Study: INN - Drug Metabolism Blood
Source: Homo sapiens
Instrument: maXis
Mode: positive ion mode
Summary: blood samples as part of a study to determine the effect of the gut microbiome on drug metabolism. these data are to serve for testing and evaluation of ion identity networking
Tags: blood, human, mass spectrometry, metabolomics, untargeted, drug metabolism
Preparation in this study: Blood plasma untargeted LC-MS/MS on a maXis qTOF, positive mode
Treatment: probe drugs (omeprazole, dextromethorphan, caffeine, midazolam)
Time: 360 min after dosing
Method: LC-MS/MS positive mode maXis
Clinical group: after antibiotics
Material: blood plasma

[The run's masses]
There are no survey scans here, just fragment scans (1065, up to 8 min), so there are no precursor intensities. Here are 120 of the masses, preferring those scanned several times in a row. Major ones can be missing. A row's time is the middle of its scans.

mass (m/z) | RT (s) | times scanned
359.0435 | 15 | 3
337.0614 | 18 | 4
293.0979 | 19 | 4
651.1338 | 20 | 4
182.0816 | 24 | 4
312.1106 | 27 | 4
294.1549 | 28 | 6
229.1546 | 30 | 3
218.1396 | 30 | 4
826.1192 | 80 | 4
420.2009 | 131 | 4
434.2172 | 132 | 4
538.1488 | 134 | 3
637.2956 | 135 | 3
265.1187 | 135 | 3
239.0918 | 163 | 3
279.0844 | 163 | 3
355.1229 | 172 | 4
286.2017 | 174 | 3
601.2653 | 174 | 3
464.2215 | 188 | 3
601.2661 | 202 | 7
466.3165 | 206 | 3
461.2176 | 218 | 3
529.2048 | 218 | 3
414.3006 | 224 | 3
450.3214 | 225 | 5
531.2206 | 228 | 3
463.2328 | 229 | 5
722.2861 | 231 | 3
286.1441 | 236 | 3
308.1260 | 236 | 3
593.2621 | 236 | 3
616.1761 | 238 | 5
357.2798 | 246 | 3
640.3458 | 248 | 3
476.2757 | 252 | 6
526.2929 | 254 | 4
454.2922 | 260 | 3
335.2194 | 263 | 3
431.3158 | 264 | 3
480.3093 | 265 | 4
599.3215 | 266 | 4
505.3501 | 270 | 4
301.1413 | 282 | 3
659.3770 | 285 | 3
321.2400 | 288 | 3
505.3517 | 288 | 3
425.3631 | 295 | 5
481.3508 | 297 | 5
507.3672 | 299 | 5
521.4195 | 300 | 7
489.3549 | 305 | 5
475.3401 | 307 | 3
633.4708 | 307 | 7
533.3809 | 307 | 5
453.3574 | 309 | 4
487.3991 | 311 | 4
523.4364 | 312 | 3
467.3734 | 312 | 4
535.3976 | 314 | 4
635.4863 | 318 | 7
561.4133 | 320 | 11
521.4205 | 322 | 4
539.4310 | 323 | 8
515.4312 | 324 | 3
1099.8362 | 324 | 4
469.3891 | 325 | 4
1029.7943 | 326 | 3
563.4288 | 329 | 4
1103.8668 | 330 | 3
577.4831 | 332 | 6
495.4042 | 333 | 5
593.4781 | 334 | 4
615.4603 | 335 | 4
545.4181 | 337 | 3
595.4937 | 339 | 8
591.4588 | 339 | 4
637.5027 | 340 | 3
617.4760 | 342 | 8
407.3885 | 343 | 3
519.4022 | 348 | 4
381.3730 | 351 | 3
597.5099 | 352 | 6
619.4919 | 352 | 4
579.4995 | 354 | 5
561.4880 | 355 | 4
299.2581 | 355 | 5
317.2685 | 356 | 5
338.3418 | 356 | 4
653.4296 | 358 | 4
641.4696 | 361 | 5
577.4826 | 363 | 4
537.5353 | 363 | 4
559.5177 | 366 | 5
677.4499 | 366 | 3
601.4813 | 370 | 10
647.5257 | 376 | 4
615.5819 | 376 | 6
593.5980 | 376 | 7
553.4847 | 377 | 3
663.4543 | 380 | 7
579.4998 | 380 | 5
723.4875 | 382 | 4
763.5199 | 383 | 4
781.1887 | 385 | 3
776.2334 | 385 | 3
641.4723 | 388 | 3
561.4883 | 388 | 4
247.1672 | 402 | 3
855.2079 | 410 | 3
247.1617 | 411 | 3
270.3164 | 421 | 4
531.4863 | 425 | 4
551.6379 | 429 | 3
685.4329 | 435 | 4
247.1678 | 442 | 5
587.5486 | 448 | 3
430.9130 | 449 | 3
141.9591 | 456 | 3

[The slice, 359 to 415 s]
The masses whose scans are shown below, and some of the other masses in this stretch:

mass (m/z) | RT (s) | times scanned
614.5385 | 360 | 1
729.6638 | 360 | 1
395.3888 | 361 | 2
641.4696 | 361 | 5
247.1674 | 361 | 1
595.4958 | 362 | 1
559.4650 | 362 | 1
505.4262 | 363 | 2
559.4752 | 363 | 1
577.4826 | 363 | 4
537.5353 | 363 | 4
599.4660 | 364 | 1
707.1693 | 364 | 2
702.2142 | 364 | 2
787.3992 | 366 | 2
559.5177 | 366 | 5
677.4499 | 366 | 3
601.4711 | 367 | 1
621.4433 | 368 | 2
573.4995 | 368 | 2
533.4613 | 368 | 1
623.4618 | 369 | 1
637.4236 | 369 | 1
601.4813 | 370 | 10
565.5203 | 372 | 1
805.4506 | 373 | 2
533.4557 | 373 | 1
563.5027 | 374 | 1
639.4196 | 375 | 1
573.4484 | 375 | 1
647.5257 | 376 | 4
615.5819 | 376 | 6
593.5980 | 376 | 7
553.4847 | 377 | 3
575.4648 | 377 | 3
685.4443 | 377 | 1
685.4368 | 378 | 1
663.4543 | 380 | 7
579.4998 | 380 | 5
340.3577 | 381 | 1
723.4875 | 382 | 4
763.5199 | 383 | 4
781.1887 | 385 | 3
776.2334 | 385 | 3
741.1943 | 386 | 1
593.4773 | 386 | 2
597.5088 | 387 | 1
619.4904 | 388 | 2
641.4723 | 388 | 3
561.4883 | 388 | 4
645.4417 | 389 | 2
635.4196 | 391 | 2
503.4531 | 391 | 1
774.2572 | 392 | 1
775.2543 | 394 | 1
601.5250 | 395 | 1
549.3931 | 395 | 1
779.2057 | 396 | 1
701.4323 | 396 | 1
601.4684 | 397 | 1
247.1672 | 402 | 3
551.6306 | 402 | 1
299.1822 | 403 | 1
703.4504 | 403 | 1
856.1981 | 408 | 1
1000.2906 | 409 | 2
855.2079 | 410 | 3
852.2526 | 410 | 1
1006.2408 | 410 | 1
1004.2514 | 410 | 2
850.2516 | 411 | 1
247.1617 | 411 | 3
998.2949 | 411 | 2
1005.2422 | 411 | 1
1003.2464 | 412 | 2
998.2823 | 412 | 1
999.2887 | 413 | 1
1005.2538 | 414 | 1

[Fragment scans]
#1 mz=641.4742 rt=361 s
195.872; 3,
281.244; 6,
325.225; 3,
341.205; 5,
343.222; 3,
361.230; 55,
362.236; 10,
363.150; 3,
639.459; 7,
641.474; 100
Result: Tentative composition C40H65O6+. This scan alone may not settle the call.

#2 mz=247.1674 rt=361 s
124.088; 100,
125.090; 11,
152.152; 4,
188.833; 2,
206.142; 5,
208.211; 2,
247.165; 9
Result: Tentative composition C12H19N6+. This scan alone may not settle the call. (p = 0.90).
Peak assignments: m/z 124.088 C6H10N3+; m/z 206.142 C10H16N5+ (C2H3N lost); m/z 247.165 precursor

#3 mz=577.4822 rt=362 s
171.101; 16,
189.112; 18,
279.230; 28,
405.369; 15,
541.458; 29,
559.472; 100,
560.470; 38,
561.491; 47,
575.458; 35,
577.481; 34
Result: Tentative composition C36H65O5+. (p = 0.68).
Peak assignments: m/z 171.101 C9H15O3+; m/z 189.112 C9H17O4+; m/z 279.230 C18H31O2+; m/z 405.369 C27H49O2+; m/z 541.458 C36H61O3+ (2 H2O lost); m/z 559.472 C36H63O4+ (H2O lost); m/z 577.481 precursor

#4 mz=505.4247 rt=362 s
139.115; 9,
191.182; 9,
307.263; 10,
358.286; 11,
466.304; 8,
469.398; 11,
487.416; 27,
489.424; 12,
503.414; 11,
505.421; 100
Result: Mass differences fit H2O to 487.416. No confident formula. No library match.

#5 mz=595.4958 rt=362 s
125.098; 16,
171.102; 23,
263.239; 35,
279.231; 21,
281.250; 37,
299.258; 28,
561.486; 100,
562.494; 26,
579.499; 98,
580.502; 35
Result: Tentative composition C36H67O6+. Another ion of the same compound would help confirm this.

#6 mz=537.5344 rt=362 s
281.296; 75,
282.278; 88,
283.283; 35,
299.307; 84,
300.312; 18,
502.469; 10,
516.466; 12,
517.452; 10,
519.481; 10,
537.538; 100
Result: Tentative composition C34H69N2O2+. (p = 0.55). Likely class: Fatty Acyls.
Candidates for C34H68N2O2 [M+H]+, with the chance of each: N-[2-(hexadecanoylamino)ethyl]hexadecanamide, CCCCCCCCCCCCCCCC(=O)NCCNC(=O)CCCCCCCCCCCCCCC 22%; not listed 78%
Peak assignments: m/z 281.296 C18H37N2+; m/z 282.278 C18H36NO+; m/z 299.307 C18H39N2O+; m/z 537.538 precursor

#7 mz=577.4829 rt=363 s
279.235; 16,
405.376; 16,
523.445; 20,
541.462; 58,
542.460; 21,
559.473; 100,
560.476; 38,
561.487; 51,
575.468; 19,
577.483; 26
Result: Tentative composition C36H65O5+. (p = 0.80).
Peak assignments: m/z 405.376 C27H49O2+; m/z 541.462 C36H61O3+ (2 H2O lost); m/z 559.473 C36H63O4+ (H2O lost); m/z 577.483 precursor

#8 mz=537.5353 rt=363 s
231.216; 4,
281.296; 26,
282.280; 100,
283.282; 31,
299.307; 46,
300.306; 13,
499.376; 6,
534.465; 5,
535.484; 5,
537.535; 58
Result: Tentatively N-[2-(hexadecanoylamino)ethyl]hexadecanamide, CCCCCCCCCCCCCCCC(=O)NCCNC(=O)CCCCCCCCCCCCCCC or a related isomer (C34H68N2O2, [M+H]+). (p = 0.63). Likely class: Fatty Acyls. This scan alone may not settle the call.
Peak assignments: m/z 281.296 C18H37N2+; m/z 282.280 C18H36NO+; m/z 299.307 C18H39N2O+; m/z 537.535 precursor

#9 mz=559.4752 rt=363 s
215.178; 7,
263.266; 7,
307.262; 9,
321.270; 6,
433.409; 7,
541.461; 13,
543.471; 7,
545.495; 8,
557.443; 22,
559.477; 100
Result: Mass differences fit H2O to 541.461. No confident formula. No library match.

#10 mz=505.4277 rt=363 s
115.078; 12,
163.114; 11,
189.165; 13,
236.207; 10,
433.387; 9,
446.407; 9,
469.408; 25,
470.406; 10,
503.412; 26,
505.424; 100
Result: Mass differences fit 2 H2O to 469.408. No confident formula. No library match.

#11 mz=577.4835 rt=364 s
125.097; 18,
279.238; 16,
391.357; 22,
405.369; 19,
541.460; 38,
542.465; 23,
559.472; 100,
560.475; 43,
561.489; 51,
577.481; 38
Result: Tentative composition C36H65O5+. (p = 0.80).
Peak assignments: m/z 125.097 C8H13O+; m/z 391.357 C26H47O2+; m/z 405.369 C27H49O2+; m/z 541.460 C36H61O3+ (2 H2O lost); m/z 559.472 C36H63O4+ (H2O lost); m/z 577.481 precursor

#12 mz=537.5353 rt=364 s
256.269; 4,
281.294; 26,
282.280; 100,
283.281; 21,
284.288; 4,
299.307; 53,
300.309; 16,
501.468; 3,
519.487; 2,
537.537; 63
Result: Tentatively N-[2-(hexadecanoylamino)ethyl]hexadecanamide, CCCCCCCCCCCCCCCC(=O)NCCNC(=O)CCCCCCCCCCCCCCC or a related isomer (C34H68N2O2, [M+H]+). (p = 0.66). Likely class: Fatty Acyls.
Peak assignments: m/z 281.294 C18H37N2+; m/z 282.280 C18H36NO+; m/z 299.307 C18H39N2O+; m/z 537.537 precursor

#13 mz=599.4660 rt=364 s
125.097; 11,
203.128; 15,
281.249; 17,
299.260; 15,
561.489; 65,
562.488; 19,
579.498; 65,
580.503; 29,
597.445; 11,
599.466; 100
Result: Tentative composition C36H64NaO5+. Another ion of the same compound would help confirm this. Some main peaks are unassigned, so the spectrum may be mixed.

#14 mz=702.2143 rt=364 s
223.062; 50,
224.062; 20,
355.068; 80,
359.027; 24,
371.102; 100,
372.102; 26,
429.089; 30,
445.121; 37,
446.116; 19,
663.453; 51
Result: Likely siloxane background ion. (p = 0.95)

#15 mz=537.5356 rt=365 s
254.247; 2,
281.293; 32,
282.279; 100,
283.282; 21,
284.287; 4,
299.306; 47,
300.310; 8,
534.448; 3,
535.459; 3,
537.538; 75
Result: Tentatively N-[2-(hexadecanoylamino)ethyl]hexadecanamide, CCCCCCCCCCCCCCCC(=O)NCCNC(=O)CCCCCCCCCCCCCCC or a related isomer (C34H68N2O2, [M+H]+). (p = 0.66). Likely class: Fatty Acyls.
Peak assignments: m/z 281.293 C18H37N2+; m/z 282.279 C18H36NO+; m/z 299.306 C18H39N2O+; m/z 537.538 precursor

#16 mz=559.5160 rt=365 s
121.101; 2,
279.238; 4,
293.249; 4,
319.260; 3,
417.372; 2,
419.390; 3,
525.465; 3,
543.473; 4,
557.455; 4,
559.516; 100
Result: Elutes with scan 8, and together they fit one molecule, C34H68N2O2, as [M+H]+ there and [M+Na]+ here. The ion is then C34H68N2NaO2+.

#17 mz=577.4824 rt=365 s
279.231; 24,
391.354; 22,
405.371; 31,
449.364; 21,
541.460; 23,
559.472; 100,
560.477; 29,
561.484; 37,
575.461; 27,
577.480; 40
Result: Tentative composition C36H65O5+. (p = 0.59).
Peak assignments: m/z 279.231 C18H31O2+; m/z 391.354 C26H47O2+; m/z 405.371 C27H49O2+; m/z 449.364 C28H49O4+; m/z 541.460 C36H61O3+ (2 H2O lost); m/z 559.472 C36H63O4+ (H2O lost); m/z 577.480 precursor

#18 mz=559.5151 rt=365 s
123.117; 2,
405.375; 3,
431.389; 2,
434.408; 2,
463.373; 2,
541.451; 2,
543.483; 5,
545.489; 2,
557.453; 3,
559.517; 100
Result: Elutes with scan 8, and together they fit one molecule, C34H68N2O2, as [M+H]+ there and [M+Na]+ here. So this ion is probably C34H68N2NaO2+.

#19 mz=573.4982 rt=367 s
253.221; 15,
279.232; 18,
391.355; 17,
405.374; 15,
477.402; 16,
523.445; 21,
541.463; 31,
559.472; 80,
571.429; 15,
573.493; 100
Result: No confident formula. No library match.

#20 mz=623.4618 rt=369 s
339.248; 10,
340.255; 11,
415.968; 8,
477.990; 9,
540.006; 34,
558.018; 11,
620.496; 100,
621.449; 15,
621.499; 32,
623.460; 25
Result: Tentative composition C38H64NaO5+. Another ion of the same compound would help confirm this.

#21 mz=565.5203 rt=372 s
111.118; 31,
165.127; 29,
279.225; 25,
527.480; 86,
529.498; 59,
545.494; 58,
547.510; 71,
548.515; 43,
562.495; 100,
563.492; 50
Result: Tentative composition C36H69O4+.

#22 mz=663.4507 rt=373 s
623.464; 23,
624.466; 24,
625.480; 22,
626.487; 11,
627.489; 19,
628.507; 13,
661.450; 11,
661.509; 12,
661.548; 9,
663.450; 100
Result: Tentative composition C42H64O4P+. This scan alone may not settle the call.

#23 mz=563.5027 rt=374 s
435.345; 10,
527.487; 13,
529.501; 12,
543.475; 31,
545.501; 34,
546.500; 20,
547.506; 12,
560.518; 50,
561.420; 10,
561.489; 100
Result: Tentative composition C36H67O4+.

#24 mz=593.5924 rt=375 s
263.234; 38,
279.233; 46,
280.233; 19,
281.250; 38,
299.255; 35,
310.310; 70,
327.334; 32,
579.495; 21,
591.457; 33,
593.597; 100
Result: Tentative composition C38H77N2O2+. This scan alone may not settle the call.

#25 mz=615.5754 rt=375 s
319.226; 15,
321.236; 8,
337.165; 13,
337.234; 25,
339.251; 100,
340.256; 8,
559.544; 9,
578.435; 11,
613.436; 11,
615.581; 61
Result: Tentative composition C38H76N2NaO2+. Another ion of the same compound would help confirm this. Some main peaks are unassigned, so the spectrum may be mixed.

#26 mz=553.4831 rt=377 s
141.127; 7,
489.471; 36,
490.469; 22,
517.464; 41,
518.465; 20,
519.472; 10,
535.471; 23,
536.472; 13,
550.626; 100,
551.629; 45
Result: Tentative composition C34H65O5+. Some main peaks are unassigned, so the spectrum may be mixed.

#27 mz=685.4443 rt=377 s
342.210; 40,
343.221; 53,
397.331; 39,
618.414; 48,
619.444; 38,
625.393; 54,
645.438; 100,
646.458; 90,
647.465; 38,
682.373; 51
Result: Tentative composition C42H63NaO4P+. Another ion of the same compound would help confirm this.

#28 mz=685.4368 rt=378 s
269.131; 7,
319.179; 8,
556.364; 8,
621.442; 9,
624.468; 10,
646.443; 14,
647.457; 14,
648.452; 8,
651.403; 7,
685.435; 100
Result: Composition C42H63NaO4P+; not identified further. Another ion of the same compound would help confirm this.

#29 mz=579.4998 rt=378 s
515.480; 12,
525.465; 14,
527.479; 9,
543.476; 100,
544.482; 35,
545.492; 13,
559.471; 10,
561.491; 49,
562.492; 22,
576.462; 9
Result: Tentative composition C36H67O5+. (p = 0.85).
Peak assignments: m/z 515.480 C35H63O2+ (CH2O2 + H2O lost); m/z 525.465 C36H61O2+ (3 H2O lost); m/z 543.476 C36H63O3+ (2 H2O lost); m/z 561.491 C36H65O4+ (H2O lost)

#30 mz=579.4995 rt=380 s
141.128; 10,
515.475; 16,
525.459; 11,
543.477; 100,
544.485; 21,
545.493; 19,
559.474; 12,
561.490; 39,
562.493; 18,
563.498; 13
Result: Tentative composition C36H67O5+. (p = 0.79).
Peak assignments: m/z 141.128 C9H17O+; m/z 543.477 C36H63O3+ (2 H2O lost); m/z 561.490 C36H65O4+ (H2O lost)

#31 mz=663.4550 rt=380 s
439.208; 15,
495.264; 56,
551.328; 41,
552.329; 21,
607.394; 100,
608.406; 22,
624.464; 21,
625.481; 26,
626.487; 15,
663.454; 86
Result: Ion C42H64O4P+, likely [M+H]+ of C42H63O4P; structure open. (p = 0.92). Likely class: Organic phosphoric acids and derivatives.
Candidates for C42H63O4P [M+H]+, with the chance of each: Tris(2,4-di-tert-butylphenyl)phosphate, CC(C)(C)c1ccc(OP(=O)(Oc2ccc(C(C)(C)C)cc2C(C)(C)C)Oc2ccc(C(C)(C)C)cc2C(C)(C)C)c(C(C)(C)C)c1 23%; tris(2,5-ditert-butylphenyl) phosphate, CC(C)(C)c1ccc(C(C)(C)C)c(OP(=O)(Oc2cc(C(C)(C)C)ccc2C(C)(C)C)Oc2cc(C(C)(C)C)ccc2C(C)(C)C)c1 4%; CC(C)(C)c1cc(OP(=O)(Oc2ccc(C(C)(C)C)cc2C(C)(C)C)Oc2ccc(C(C)(C)C)cc2C(C)(C)C)cc(C(C)(C)C)c1 3%; not listed 70%
Peak assignments: m/z 439.208 C26H32O4P+; m/z 495.264 C30H40O4P+; m/z 551.328 C34H48O4P+; m/z 607.394 C38H56O4P+ (C4H8 lost); m/z 663.454 precursor

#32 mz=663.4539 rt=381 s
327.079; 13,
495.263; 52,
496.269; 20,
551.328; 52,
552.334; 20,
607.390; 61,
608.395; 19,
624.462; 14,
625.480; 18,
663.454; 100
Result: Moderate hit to Tris(2,4-di-tert-butylphenyl)phosphate, CC(C)(C)c1ccc(OP(=O)(Oc2ccc(C(C)(C)C)cc2C(C)(C)C)Oc2ccc(C(C)(C)C)cc2C(C)(C)C)c(C(C)(C)C)c1; C42H63O4P as [M+H]+. The formula is firmer than the structure. Compound class: Organic phosphoric acids and derivatives.
Peak assignments: m/z 495.263 C30H40O4P+; m/z 551.328 C34H48O4P+; m/z 607.390 C38H56O4P+ (C4H8 lost); m/z 663.454 precursor

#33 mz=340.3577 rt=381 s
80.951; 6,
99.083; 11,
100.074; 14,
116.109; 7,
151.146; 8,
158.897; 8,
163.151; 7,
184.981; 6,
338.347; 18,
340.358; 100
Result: Tentative composition C22H46NO+. This scan alone may not settle the call.

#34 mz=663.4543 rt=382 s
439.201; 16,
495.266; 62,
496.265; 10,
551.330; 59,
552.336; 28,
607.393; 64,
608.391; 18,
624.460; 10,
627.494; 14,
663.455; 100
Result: C42H63O4P, [M+H]+: Tris(2,4-di-tert-butylphenyl)phosphate or an isomer (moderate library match). c1cc(C(C)(C)C)cc(C(C)(C)C)c1OP(=O)(Oc1ccc(C(C)(C)C)cc1C(C)(C)C)Oc1ccc(C(C)(C)C)cc1C(C)(C)C.
Peak assignments: m/z 439.201 C26H32O4P+; m/z 495.266 C30H40O4P+; m/z 551.330 C34H48O4P+; m/z 607.393 C38H56O4P+ (C4H8 lost); m/z 663.455 precursor

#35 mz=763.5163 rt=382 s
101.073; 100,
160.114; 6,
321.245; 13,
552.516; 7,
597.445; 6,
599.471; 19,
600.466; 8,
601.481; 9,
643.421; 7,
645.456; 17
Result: Tentative composition C42H77NaO8P+. Another ion of the same compound would help confirm this.

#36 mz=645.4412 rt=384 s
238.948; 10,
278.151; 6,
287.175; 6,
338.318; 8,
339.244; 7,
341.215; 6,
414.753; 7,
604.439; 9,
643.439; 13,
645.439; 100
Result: Tentative composition C42H62O3P+. Another ion of the same compound would help confirm this.

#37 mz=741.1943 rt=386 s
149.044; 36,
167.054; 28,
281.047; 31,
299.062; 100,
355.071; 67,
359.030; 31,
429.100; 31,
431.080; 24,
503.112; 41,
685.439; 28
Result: Likely siloxane background ion. This scan alone may not settle the call. (p = 0.93)

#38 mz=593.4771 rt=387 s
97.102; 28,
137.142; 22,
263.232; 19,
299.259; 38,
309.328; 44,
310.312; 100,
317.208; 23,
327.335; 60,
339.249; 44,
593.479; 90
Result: Small ions: 97.102 C7H13+. No confident formula. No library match.

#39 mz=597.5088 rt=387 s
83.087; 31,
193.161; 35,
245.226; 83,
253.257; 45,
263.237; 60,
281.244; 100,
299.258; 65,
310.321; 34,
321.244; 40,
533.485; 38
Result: Tentative composition C36H69O6+. This scan alone may not settle the call. (p = 0.77).
Peak assignments: m/z 83.087 C6H11+; m/z 245.226 C18H29+; m/z 263.237 C18H31O+; m/z 281.244 C18H33O2+; m/z 299.258 C18H35O3+; m/z 321.244 C20H33O3+

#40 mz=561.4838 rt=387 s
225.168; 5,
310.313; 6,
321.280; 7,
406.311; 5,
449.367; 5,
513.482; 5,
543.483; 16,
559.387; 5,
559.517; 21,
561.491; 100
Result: Tentative composition C36H65O4+. This scan alone may not settle the call.

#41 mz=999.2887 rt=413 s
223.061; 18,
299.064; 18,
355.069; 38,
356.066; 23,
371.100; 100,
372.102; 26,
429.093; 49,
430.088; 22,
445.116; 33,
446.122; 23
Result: Likely siloxane background ion. (p = 0.95)

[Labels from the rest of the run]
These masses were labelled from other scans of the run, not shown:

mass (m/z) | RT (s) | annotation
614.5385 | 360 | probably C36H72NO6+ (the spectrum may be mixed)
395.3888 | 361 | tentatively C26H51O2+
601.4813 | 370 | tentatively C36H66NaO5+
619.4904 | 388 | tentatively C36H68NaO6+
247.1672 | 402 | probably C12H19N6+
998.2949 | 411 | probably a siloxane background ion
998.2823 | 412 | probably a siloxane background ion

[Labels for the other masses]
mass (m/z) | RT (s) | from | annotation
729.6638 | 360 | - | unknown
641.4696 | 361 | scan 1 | tentatively C40H65O6+
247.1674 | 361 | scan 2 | tentatively C12H19N6+
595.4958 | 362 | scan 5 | tentatively C36H67O6+
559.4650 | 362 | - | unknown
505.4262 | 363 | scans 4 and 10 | unknown
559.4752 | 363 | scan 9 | unknown
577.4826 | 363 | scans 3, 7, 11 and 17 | tentatively C36H65O5+
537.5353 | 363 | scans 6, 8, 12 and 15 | tentatively N-[2-(hexadecanoylamino)ethyl]hexadecanamide or an isomer, C34H68N2O2 [M+H]+, usually a lab contaminant
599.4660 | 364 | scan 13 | tentatively C36H64NaO5+ (the spectrum may be mixed)
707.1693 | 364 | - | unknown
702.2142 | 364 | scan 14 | probably a siloxane background ion
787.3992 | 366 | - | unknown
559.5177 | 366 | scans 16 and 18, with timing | probably [M+Na]+ of the molecule that gives 537.5353 (tentatively N-[2-(hexadecanoylamino)ethyl]hexadecanamide or an isomer), usually a lab contaminant
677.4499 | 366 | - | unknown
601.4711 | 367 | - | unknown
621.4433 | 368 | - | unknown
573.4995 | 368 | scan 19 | unknown
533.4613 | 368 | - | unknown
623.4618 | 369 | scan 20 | tentatively C38H64NaO5+
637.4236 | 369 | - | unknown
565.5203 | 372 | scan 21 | tentatively C36H69O4+
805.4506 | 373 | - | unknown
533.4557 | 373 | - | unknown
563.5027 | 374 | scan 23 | tentatively C36H67O4+
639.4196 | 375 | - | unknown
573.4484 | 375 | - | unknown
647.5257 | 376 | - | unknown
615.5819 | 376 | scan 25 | tentatively C38H76N2NaO2+ (the spectrum may be mixed)
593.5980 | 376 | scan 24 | tentatively C38H77N2O2+
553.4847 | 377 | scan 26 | tentatively C34H65O5+ (the spectrum may be mixed)
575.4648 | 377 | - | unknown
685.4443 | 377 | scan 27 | tentatively C42H63NaO4P+
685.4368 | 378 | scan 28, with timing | probably [M+Na]+ of the molecule that gives 663.4543 (tentatively Tris(2,4-di-tert-butylphenyl)phosphate or an isomer), usually a lab contaminant
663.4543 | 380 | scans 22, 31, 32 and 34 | tentatively Tris(2,4-di-tert-butylphenyl)phosphate or an isomer, C42H63O4P [M+H]+, usually a lab contaminant
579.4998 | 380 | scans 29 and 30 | tentatively C36H67O5+
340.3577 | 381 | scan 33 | tentatively C22H46NO+
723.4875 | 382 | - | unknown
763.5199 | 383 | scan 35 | tentatively C42H77NaO8P+
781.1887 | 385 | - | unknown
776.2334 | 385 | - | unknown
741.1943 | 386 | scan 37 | probably a siloxane background ion
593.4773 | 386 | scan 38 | unknown
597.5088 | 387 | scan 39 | tentatively C36H69O6+
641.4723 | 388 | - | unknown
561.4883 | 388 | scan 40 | tentatively C36H65O4+
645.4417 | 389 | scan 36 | tentatively C42H62O3P+
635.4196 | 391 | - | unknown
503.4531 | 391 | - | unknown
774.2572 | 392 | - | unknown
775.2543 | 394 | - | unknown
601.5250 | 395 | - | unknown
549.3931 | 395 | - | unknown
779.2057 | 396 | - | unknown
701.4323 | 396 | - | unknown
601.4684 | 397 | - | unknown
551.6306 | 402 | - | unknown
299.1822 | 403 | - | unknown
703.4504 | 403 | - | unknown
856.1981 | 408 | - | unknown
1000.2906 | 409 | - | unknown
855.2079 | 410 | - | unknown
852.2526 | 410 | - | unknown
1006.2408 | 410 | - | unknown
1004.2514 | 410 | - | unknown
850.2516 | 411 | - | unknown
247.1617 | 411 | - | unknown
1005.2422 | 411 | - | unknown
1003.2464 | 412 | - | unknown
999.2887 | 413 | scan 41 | probably a siloxane background ion
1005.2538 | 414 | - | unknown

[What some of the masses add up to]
- At 363 s, 2 masses probably come from one molecule, tentatively N-[2-(hexadecanoylamino)ethyl]hexadecanamide or an isomer (C34H68N2O2), usually a lab contaminant: 537.5353 [M+H]+ and 559.5177 [M+Na]+.
- At 380 s, 2 masses probably come from one molecule, tentatively Tris(2,4-di-tert-butylphenyl)phosphate or an isomer (C42H63O4P), usually a lab contaminant: 663.4543 [M+H]+ and 685.4368 [M+Na]+.